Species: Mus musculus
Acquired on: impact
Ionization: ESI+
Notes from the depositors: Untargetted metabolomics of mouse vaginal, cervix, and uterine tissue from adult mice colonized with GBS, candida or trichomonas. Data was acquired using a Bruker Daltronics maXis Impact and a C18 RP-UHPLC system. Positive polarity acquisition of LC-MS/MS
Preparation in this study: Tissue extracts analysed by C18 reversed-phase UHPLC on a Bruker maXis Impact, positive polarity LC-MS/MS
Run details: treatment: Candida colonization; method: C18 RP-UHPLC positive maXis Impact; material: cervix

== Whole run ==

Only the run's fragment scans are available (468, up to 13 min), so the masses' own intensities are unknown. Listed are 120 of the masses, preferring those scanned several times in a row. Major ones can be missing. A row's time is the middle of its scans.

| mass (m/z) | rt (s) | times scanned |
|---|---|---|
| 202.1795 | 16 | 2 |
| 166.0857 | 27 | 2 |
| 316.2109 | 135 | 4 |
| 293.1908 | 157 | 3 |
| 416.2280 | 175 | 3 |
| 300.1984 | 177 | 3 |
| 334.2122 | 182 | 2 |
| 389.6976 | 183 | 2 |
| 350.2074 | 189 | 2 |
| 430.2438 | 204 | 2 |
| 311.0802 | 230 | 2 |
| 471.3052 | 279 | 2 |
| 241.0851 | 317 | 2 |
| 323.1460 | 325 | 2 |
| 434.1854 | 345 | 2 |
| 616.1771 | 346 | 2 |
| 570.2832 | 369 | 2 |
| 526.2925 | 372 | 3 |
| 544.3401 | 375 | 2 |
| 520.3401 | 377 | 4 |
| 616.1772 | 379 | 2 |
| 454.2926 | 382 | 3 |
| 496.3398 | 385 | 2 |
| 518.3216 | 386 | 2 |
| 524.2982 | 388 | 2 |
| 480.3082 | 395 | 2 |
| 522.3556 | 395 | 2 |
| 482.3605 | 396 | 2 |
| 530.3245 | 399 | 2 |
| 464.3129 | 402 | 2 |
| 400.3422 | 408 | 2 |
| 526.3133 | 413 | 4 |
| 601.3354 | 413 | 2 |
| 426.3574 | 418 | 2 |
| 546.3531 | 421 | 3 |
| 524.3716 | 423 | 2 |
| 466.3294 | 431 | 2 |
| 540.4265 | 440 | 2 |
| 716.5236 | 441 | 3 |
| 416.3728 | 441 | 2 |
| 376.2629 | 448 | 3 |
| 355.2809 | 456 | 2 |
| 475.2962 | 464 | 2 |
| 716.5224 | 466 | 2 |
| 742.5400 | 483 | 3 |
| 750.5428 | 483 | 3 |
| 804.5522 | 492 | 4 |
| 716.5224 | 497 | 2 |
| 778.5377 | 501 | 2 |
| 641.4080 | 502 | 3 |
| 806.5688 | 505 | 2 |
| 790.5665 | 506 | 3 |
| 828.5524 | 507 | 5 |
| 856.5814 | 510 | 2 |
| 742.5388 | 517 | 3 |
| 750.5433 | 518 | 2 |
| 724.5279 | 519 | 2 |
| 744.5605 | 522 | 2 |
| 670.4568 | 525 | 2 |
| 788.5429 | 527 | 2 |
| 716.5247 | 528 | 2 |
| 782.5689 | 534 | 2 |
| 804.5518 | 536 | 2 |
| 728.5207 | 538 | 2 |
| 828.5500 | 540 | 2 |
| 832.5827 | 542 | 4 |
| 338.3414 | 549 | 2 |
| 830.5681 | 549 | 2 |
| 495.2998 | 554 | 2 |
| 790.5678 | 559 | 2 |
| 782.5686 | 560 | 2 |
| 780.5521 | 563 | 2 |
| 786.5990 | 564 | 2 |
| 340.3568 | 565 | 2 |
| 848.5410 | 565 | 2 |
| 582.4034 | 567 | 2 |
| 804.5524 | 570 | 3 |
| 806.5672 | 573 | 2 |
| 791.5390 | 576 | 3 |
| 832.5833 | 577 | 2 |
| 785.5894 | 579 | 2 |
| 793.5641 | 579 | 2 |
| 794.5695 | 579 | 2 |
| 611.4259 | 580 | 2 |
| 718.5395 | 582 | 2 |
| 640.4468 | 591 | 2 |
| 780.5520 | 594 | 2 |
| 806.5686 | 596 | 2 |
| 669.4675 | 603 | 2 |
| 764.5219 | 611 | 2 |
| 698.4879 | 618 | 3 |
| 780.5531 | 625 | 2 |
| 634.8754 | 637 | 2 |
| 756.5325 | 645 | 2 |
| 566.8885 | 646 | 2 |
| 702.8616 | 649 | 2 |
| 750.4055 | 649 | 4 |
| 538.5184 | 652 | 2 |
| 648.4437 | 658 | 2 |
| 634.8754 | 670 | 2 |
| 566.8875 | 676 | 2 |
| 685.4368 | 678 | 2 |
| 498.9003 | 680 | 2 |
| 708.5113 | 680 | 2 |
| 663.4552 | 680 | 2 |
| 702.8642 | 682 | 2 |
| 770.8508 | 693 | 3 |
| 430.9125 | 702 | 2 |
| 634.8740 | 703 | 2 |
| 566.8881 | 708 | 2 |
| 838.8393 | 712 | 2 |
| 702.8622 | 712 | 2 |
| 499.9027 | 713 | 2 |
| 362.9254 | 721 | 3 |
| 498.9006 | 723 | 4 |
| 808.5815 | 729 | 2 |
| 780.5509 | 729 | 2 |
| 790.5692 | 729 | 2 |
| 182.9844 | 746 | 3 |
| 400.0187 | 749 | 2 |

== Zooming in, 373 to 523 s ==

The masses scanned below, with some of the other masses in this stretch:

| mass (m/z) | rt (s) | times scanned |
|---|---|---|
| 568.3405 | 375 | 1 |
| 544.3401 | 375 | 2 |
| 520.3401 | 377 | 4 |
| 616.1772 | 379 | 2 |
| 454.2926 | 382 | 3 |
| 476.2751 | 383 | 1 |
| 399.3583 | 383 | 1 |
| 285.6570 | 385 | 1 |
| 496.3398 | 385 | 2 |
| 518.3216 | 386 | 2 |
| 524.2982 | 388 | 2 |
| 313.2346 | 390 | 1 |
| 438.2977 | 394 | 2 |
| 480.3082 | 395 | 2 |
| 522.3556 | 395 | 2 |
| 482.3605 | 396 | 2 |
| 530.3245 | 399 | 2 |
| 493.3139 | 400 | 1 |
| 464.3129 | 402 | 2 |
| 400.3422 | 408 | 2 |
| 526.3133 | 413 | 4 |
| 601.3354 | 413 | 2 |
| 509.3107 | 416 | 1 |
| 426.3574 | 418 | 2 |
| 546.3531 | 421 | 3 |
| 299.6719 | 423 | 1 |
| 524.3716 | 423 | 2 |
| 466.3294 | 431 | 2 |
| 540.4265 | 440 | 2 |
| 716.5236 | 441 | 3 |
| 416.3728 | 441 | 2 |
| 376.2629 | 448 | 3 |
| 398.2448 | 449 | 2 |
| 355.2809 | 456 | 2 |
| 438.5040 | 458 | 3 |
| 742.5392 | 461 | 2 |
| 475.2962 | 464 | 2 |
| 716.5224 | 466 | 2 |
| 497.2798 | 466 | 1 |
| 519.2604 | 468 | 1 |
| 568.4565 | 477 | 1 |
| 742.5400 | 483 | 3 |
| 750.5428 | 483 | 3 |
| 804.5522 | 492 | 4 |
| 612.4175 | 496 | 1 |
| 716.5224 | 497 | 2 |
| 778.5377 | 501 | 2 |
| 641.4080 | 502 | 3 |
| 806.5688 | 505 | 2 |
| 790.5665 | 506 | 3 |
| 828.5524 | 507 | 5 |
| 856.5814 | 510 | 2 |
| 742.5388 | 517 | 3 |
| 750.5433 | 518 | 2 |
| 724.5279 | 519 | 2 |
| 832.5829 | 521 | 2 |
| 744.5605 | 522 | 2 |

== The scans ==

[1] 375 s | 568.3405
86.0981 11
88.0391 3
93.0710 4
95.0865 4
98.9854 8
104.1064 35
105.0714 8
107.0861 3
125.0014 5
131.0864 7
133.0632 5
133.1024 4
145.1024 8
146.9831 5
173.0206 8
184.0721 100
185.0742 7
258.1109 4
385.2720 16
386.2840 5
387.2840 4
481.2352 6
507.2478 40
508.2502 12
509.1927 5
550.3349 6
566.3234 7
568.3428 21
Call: Composition C30H51NO7P+; not identified further. This scan alone may not settle the call.

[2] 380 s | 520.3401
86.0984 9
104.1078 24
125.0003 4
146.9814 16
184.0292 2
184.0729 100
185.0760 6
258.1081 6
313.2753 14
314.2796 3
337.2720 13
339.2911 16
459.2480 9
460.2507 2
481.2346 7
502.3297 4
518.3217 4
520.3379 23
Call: Tentatively the lipid LPC 18:2 (C26H50NO7P, [M+H]+).
Peak formulas, by exact mass: m/z 520.3379 C26H51NO7P+ (precursor) | m/z 502.3297 C26H49NO6P+ loss of H2O | m/z 339.2911 C21H39O3+ | m/z 313.2753 C19H37O3+ | m/z 125.0003 C2H6O4P+ | m/z 104.1078 C5H14NO+

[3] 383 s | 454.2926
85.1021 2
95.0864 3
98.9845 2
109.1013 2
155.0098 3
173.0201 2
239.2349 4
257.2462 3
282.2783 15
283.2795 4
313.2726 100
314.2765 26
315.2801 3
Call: Level 3: LPE 16:0 | C21H44NO7P | [M+H]+.
Peak formulas, by exact mass: m/z 313.2726 C19H37O3+ | m/z 282.2783 C18H36NO+

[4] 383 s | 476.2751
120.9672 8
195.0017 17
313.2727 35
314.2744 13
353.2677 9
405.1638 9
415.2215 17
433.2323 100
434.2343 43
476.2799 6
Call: Comes out with scan 3, and the two masses fit one molecule, C21H44NO7P, as [M+H]+ there and [M+Na]+ here. Tentatively the lipid LPE 16:0 (C21H44NO7P, [M+Na]+).
Peak formulas, by exact mass: m/z 476.2799 C21H44NNaO7P+ (precursor) | m/z 433.2323 C19H39NaO7P+ loss of C2H5N | m/z 415.2215 C19H37NaO6P+ loss of C2H7NO | m/z 353.2677 C19H38NaO4+ | m/z 313.2727 C19H37O3+

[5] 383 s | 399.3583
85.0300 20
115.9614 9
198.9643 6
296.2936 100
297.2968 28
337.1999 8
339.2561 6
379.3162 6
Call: Ranked ion formulas (unconfirmed): C23H47N2O3+ 0.25.

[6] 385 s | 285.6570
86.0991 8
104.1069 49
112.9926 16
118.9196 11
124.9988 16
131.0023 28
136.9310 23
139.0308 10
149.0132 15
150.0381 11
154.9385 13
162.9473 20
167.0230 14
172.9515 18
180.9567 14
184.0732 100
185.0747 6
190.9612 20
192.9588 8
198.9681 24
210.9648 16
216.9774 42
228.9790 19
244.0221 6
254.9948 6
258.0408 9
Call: Likely inorganic or metal-containing ion. This scan alone may not settle the call.

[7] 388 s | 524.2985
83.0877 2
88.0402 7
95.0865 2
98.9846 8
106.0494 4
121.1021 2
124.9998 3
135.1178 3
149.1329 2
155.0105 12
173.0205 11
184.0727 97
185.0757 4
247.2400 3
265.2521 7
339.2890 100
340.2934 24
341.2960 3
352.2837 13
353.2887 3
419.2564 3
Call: Tentatively the lipid LPS 18:1 (C24H46NO9P, [M+H]+).
Peak formulas, by exact mass: m/z 352.2837 C21H38NO3+ | m/z 339.2890 C21H39O3+ | m/z 265.2521 C18H33O+ | m/z 173.0205 C3H10O6P+ | m/z 155.0105 C3H8O5P+ | m/z 98.9846 H4O4P+ | m/z 88.0402 C3H6NO2+

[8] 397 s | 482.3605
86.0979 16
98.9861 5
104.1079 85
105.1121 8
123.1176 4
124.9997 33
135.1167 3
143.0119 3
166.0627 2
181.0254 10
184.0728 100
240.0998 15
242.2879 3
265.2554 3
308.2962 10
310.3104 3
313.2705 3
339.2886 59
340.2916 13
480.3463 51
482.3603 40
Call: Likely the lipid LPC O-16:0 (C24H52NO6P, [M+H]+).
Peak formulas, by exact mass: m/z 482.3603 C24H53NO6P+ (precursor) | m/z 339.2886 C21H39O3+ | m/z 240.0998 C8H19NO5P+ | m/z 181.0254 C5H10O5P+ | m/z 124.9997 C2H6O4P+ | m/z 123.1176 C9H15+ | m/z 104.1079 C5H14NO+

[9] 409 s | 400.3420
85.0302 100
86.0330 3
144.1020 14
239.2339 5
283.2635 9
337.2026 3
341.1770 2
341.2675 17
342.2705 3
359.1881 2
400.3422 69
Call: Composition C23H46NO4+; not identified further. This scan alone may not settle the call. Some main peaks are unassigned, so the spectrum may be mixed.

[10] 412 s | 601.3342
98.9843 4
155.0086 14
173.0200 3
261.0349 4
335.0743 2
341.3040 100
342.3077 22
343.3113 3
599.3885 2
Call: Likely the lipid LPI 18:0 (C27H53O12P, [M+H]+).
Peak formulas, by exact mass: m/z 341.3040 C21H41O3+ | m/z 98.9843 H4O4P+

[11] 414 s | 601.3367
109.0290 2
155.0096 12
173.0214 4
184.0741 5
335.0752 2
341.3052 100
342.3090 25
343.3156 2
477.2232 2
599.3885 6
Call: Tentatively the lipid LPI 18:0 (C27H53O12P, [M+H]+). This scan alone may not settle the call.
Peak formulas, by exact mass: m/z 341.3052 C21H41O3+ | m/z 173.0214 C3H10O6P+ | m/z 155.0096 C3H8O5P+

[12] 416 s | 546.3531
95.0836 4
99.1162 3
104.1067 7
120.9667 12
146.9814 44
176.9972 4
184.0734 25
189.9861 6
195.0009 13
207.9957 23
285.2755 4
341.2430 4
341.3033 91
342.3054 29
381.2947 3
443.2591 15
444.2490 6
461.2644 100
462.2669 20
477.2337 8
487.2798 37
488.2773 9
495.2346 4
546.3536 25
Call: Likely the lipid LPC 18:0 (C26H54NO7P, [M+Na]+).
Peak formulas, by exact mass: m/z 546.3536 C26H54NNaO7P+ (precursor) | m/z 488.2773 C22H44NNaO7P+ loss of C4H10 | m/z 487.2798 C23H45NaO7P+ loss of C3H9N | m/z 461.2644 C21H43NaO7P+ loss of C5H11N | m/z 444.2490 C20H40NNaO6P+ | m/z 146.9814 C2H5NaO4P+ | m/z 104.1067 C5H14NO+

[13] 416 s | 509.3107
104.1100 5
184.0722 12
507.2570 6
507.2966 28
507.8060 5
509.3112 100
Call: Ranked ion formulas (unconfirmed): C28H45O8+ 0.28.

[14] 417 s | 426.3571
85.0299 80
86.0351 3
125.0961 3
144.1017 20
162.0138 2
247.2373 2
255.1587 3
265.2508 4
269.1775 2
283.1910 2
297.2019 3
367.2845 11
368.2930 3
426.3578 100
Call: Composition C25H48NO4+; not identified further. This scan alone may not settle the call.

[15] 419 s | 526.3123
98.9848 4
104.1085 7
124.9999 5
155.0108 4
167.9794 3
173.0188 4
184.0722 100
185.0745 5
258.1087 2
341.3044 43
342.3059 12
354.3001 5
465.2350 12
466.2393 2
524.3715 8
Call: Composition C24H49NO9P+; not identified further. Likely class: Glycerophospholipids. This scan alone may not settle the call.
Peak formulas, by exact mass: m/z 354.3001 C21H40NO3+ | m/z 341.3044 C21H41O3+ | m/z 124.9999 C2H6O4P+ | m/z 98.9848 H4O4P+

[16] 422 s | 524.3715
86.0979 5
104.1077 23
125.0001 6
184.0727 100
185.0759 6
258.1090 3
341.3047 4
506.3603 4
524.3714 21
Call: Elutes with scan 12, and the two masses fit one molecule, C26H54NO7P, as [M+Na]+ there and [M+H]+ here. Level 3: LPC 18:0 | C26H54NO7P | [M+H]+. The spectrum gives chain length, not branching or attachment site.
Peak formulas, by exact mass: m/z 524.3714 C26H55NO7P+ (precursor) | m/z 506.3603 C26H53NO6P+ loss of H2O | m/z 341.3047 C21H41O3+ | m/z 125.0001 C2H6O4P+ | m/z 104.1077 C5H14NO+

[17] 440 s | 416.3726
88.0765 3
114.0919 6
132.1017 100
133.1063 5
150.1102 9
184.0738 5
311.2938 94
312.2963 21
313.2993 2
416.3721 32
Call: [M+H]+ of C24H49NO4; a weak lead is CCCCCCCCCCCCCCCCCC(=O)OCCN(CCO)CCO or something close to it. Likely class: Fatty Acyls.
Peak formulas, by exact mass: m/z 416.3721 C24H50NO4+ (precursor) | m/z 311.2938 C20H39O2+ | m/z 132.1017 C6H14NO2+ | m/z 114.0919 C6H12NO+

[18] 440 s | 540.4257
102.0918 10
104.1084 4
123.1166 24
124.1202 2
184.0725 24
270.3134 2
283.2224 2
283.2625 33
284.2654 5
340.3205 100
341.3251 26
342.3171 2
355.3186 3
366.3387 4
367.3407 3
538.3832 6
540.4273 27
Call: Ion C31H58NO6+, likely [M+H]+ of C31H57NO6; structure open. Likely class: Fatty Acyls.
Peak formulas, by exact mass: m/z 540.4273 C31H58NO6+ (precursor) | m/z 340.3205 C21H42NO2+ | m/z 283.2625 C18H35O2+ | m/z 123.1166 C9H15+ | m/z 102.0918 C5H12NO+
Candidates for C31H57NO6 [M+H]+, with the chance of each: CCCCCCCCCCCCCCCC(=O)OCCN1C(C)(C)CC(OC(=O)CCC(=O)O)CC1(C)C (in silico) 0.23 | other 0.77

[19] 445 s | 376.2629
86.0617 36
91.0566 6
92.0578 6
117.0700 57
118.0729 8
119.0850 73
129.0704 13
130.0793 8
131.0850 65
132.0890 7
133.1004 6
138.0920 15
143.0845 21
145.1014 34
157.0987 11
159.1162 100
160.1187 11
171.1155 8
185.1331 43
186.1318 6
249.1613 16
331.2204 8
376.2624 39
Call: Ion C26H34NO+, likely [M+H]+ of C26H33NO; structure open.
Peak formulas, by exact mass: m/z 376.2624 C26H34NO+ (precursor) | m/z 185.1331 C14H17+ | m/z 159.1162 C12H15+ | m/z 145.1014 C11H13+ | m/z 138.0920 C8H12NO+ | m/z 133.1004 C10H13+ | m/z 131.0850 C10H11+ | m/z 129.0704 C10H9+ | m/z 119.0850 C9H11+ | m/z 117.0700 C9H9+

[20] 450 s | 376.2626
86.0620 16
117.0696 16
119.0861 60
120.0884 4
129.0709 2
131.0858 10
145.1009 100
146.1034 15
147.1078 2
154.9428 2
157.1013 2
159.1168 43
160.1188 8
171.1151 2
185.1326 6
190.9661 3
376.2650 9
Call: Ion formula probably C26H34NO+.
Peak formulas, by exact mass: m/z 376.2650 C26H34NO+ (precursor) | m/z 185.1326 C14H17+ | m/z 159.1168 C12H15+ | m/z 145.1009 C11H13+ | m/z 131.0858 C10H11+ | m/z 119.0861 C9H11+ | m/z 117.0696 C9H9+

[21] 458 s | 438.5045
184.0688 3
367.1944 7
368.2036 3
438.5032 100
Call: Ion formula probably C30H64N+. This scan alone may not settle the call.

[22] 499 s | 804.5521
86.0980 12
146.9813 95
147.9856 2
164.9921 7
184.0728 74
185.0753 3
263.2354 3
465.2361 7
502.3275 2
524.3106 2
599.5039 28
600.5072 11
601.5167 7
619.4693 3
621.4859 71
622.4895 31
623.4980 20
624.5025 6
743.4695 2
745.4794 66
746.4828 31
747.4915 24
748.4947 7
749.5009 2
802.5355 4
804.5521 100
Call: Tentatively the lipid PC 36:4 (C44H80NO8P, [M+Na]+).
Peak formulas, by exact mass: m/z 804.5521 C44H80NNaO8P+ (precursor) | m/z 747.4915 C41H73NaO8P+ loss of C3H7N | m/z 745.4794 C41H71NaO8P+ loss of C3H9N | m/z 164.9921 C2H7NaO5P+ | m/z 146.9813 C2H5NaO4P+

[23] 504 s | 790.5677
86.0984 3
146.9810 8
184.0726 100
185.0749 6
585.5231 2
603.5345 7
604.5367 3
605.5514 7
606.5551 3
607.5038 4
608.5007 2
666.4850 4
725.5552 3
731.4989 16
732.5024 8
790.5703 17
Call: Ion formula probably C44H82NNaO7P+. Likely class: Glycerophospholipids.
Peak formulas, by exact mass: m/z 790.5703 C44H82NNaO7P+ (precursor) | m/z 731.4989 C41H73NaO7P+ loss of C3H9N | m/z 605.5514 C39H73O4+ | m/z 146.9810 C2H5NaO4P+

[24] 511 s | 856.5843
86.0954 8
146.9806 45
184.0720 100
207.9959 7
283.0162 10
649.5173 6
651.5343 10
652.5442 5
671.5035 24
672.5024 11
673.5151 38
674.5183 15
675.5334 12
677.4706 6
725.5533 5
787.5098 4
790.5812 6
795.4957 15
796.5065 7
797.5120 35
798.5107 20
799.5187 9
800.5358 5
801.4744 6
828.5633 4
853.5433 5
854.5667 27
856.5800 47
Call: Ion formula probably C50H83NO8P+.

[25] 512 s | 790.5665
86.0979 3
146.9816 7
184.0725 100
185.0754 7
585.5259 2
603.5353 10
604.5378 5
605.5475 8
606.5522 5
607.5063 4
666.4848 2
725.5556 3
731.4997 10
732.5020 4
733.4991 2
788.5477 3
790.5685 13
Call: Ion formula probably C44H82NNaO7P+. Likely class: Glycerophospholipids.
Peak formulas, by exact mass: m/z 790.5685 C44H82NNaO7P+ (precursor) | m/z 731.4997 C41H73NaO7P+ loss of C3H9N | m/z 605.5475 C37H74NaO4+ | m/z 146.9816 C2H5NaO4P+

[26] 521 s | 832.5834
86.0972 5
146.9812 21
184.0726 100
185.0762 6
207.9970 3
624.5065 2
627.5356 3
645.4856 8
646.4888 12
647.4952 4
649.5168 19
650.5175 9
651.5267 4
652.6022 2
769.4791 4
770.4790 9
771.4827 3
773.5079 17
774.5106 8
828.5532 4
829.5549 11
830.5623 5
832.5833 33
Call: Ion formula probably C46H84NNaO8P+. Likely class: Glycerophospholipids.
Peak formulas, by exact mass: m/z 832.5833 C46H84NNaO8P+ (precursor) | m/z 773.5079 C43H75NaO8P+ loss of C3H9N | m/z 146.9812 C2H5NaO4P+ | m/z 86.0972 C5H12N+

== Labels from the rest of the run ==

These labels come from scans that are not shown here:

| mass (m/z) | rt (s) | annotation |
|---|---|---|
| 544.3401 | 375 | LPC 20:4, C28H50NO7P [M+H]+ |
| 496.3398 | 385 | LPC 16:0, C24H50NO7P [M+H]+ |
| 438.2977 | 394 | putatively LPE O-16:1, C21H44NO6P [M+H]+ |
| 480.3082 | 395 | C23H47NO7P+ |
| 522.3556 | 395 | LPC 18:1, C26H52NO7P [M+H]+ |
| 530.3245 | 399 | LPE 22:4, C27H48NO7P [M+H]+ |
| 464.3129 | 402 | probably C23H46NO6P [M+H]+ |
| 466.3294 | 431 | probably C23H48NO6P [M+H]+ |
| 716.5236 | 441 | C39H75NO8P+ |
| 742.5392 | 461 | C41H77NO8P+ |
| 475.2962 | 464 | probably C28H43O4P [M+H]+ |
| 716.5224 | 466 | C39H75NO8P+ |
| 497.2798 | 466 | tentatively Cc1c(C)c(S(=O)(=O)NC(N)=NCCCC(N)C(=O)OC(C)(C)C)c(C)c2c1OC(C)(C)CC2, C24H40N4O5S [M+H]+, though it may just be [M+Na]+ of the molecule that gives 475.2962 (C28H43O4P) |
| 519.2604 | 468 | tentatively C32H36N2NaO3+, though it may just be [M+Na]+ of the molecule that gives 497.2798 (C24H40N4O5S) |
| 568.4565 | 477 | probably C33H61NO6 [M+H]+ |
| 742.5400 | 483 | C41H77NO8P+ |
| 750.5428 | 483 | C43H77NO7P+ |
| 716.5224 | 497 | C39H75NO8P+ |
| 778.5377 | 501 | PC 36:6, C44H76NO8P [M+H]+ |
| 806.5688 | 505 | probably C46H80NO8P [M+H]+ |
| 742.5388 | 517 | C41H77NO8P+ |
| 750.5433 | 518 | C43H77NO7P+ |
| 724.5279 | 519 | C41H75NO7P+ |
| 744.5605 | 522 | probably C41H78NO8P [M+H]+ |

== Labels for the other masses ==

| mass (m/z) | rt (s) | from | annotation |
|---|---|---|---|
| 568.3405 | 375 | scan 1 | probably C30H51NO7P+ |
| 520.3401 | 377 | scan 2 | tentatively LPC 18:2, C26H50NO7P [M+H]+ |
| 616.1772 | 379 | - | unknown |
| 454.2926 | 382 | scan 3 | LPE 16:0, C21H44NO7P [M+H]+ |
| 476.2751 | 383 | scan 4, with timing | probably [M+Na]+ of the molecule that gives 454.2926 (LPE 16:0) |
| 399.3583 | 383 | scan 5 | unknown |
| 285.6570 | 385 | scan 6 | probably an inorganic or metal-containing ion |
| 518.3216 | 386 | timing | probably [M+Na]+ of the molecule that gives 496.3398 (LPC 16:0) |
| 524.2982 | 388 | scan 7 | tentatively LPS 18:1, C24H46NO9P [M+H]+ |
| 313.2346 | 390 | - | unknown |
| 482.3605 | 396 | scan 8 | likely LPC O-16:0, C24H52NO6P [M+H]+ |
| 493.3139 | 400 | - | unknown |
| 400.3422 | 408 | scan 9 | probably C23H46NO4+ (the spectrum may be mixed) |
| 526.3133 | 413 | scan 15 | probably C24H49NO9P+ |
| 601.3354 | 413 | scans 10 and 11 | likely LPI 18:0, C27H53O12P [M+H]+ |
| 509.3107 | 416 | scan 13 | unknown |
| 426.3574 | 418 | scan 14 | probably C25H48NO4+ |
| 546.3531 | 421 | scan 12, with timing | probably [M+Na]+ of the molecule that gives 524.3716 (LPC 18:0) |
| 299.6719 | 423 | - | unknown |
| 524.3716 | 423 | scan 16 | LPC 18:0, C26H54NO7P [M+H]+ |
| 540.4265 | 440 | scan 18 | probably C31H57NO6 [M+H]+ |
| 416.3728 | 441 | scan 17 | tentatively CCCCCCCCCCCCCCCCCC(=O)OCCN(CCO)CCO or an isomer, C24H49NO4 [M+H]+, usually a lab contaminant |
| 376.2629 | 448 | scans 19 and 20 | probably C26H33NO [M+H]+ |
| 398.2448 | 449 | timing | probably [M+Na]+ of the molecule that gives 376.2629 (C26H33NO) |
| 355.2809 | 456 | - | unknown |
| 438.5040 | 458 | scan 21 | tentatively C30H64N+ |
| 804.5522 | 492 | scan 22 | tentatively PC 36:4, C44H80NO8P [M+Na]+ |
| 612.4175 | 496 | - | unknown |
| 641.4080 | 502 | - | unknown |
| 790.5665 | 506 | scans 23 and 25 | tentatively C44H82NNaO7P+ |
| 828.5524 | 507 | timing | probably [M+Na]+ of the molecule that gives 806.5688 (C46H80NO8P) |
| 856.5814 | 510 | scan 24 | tentatively C50H83NO8P+ |
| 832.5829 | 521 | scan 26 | tentatively C46H84NNaO8P+ |

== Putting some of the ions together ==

- At 382 s, 2 masses probably come from one molecule, LPE 16:0 (C21H44NO7P): 454.2926 [M+H]+ and 476.2751 [M+Na]+.
- At 385 s, 2 masses probably come from one molecule, LPC 16:0 (C24H50NO7P): 496.3398 [M+H]+ and 518.3216 [M+Na]+.
- At 423 s, 2 masses probably come from one molecule, LPC 18:0 (C26H54NO7P): 524.3716 [M+H]+ and 546.3531 [M+Na]+.
- At 448 s, 2 masses probably come from one molecule, C26H33NO: 376.2629 [M+H]+ and 398.2448 [M+Na]+.
- At 505 s, 2 masses probably come from one molecule, C46H80NO8P: 806.5688 [M+H]+ and 828.5524 [M+Na]+.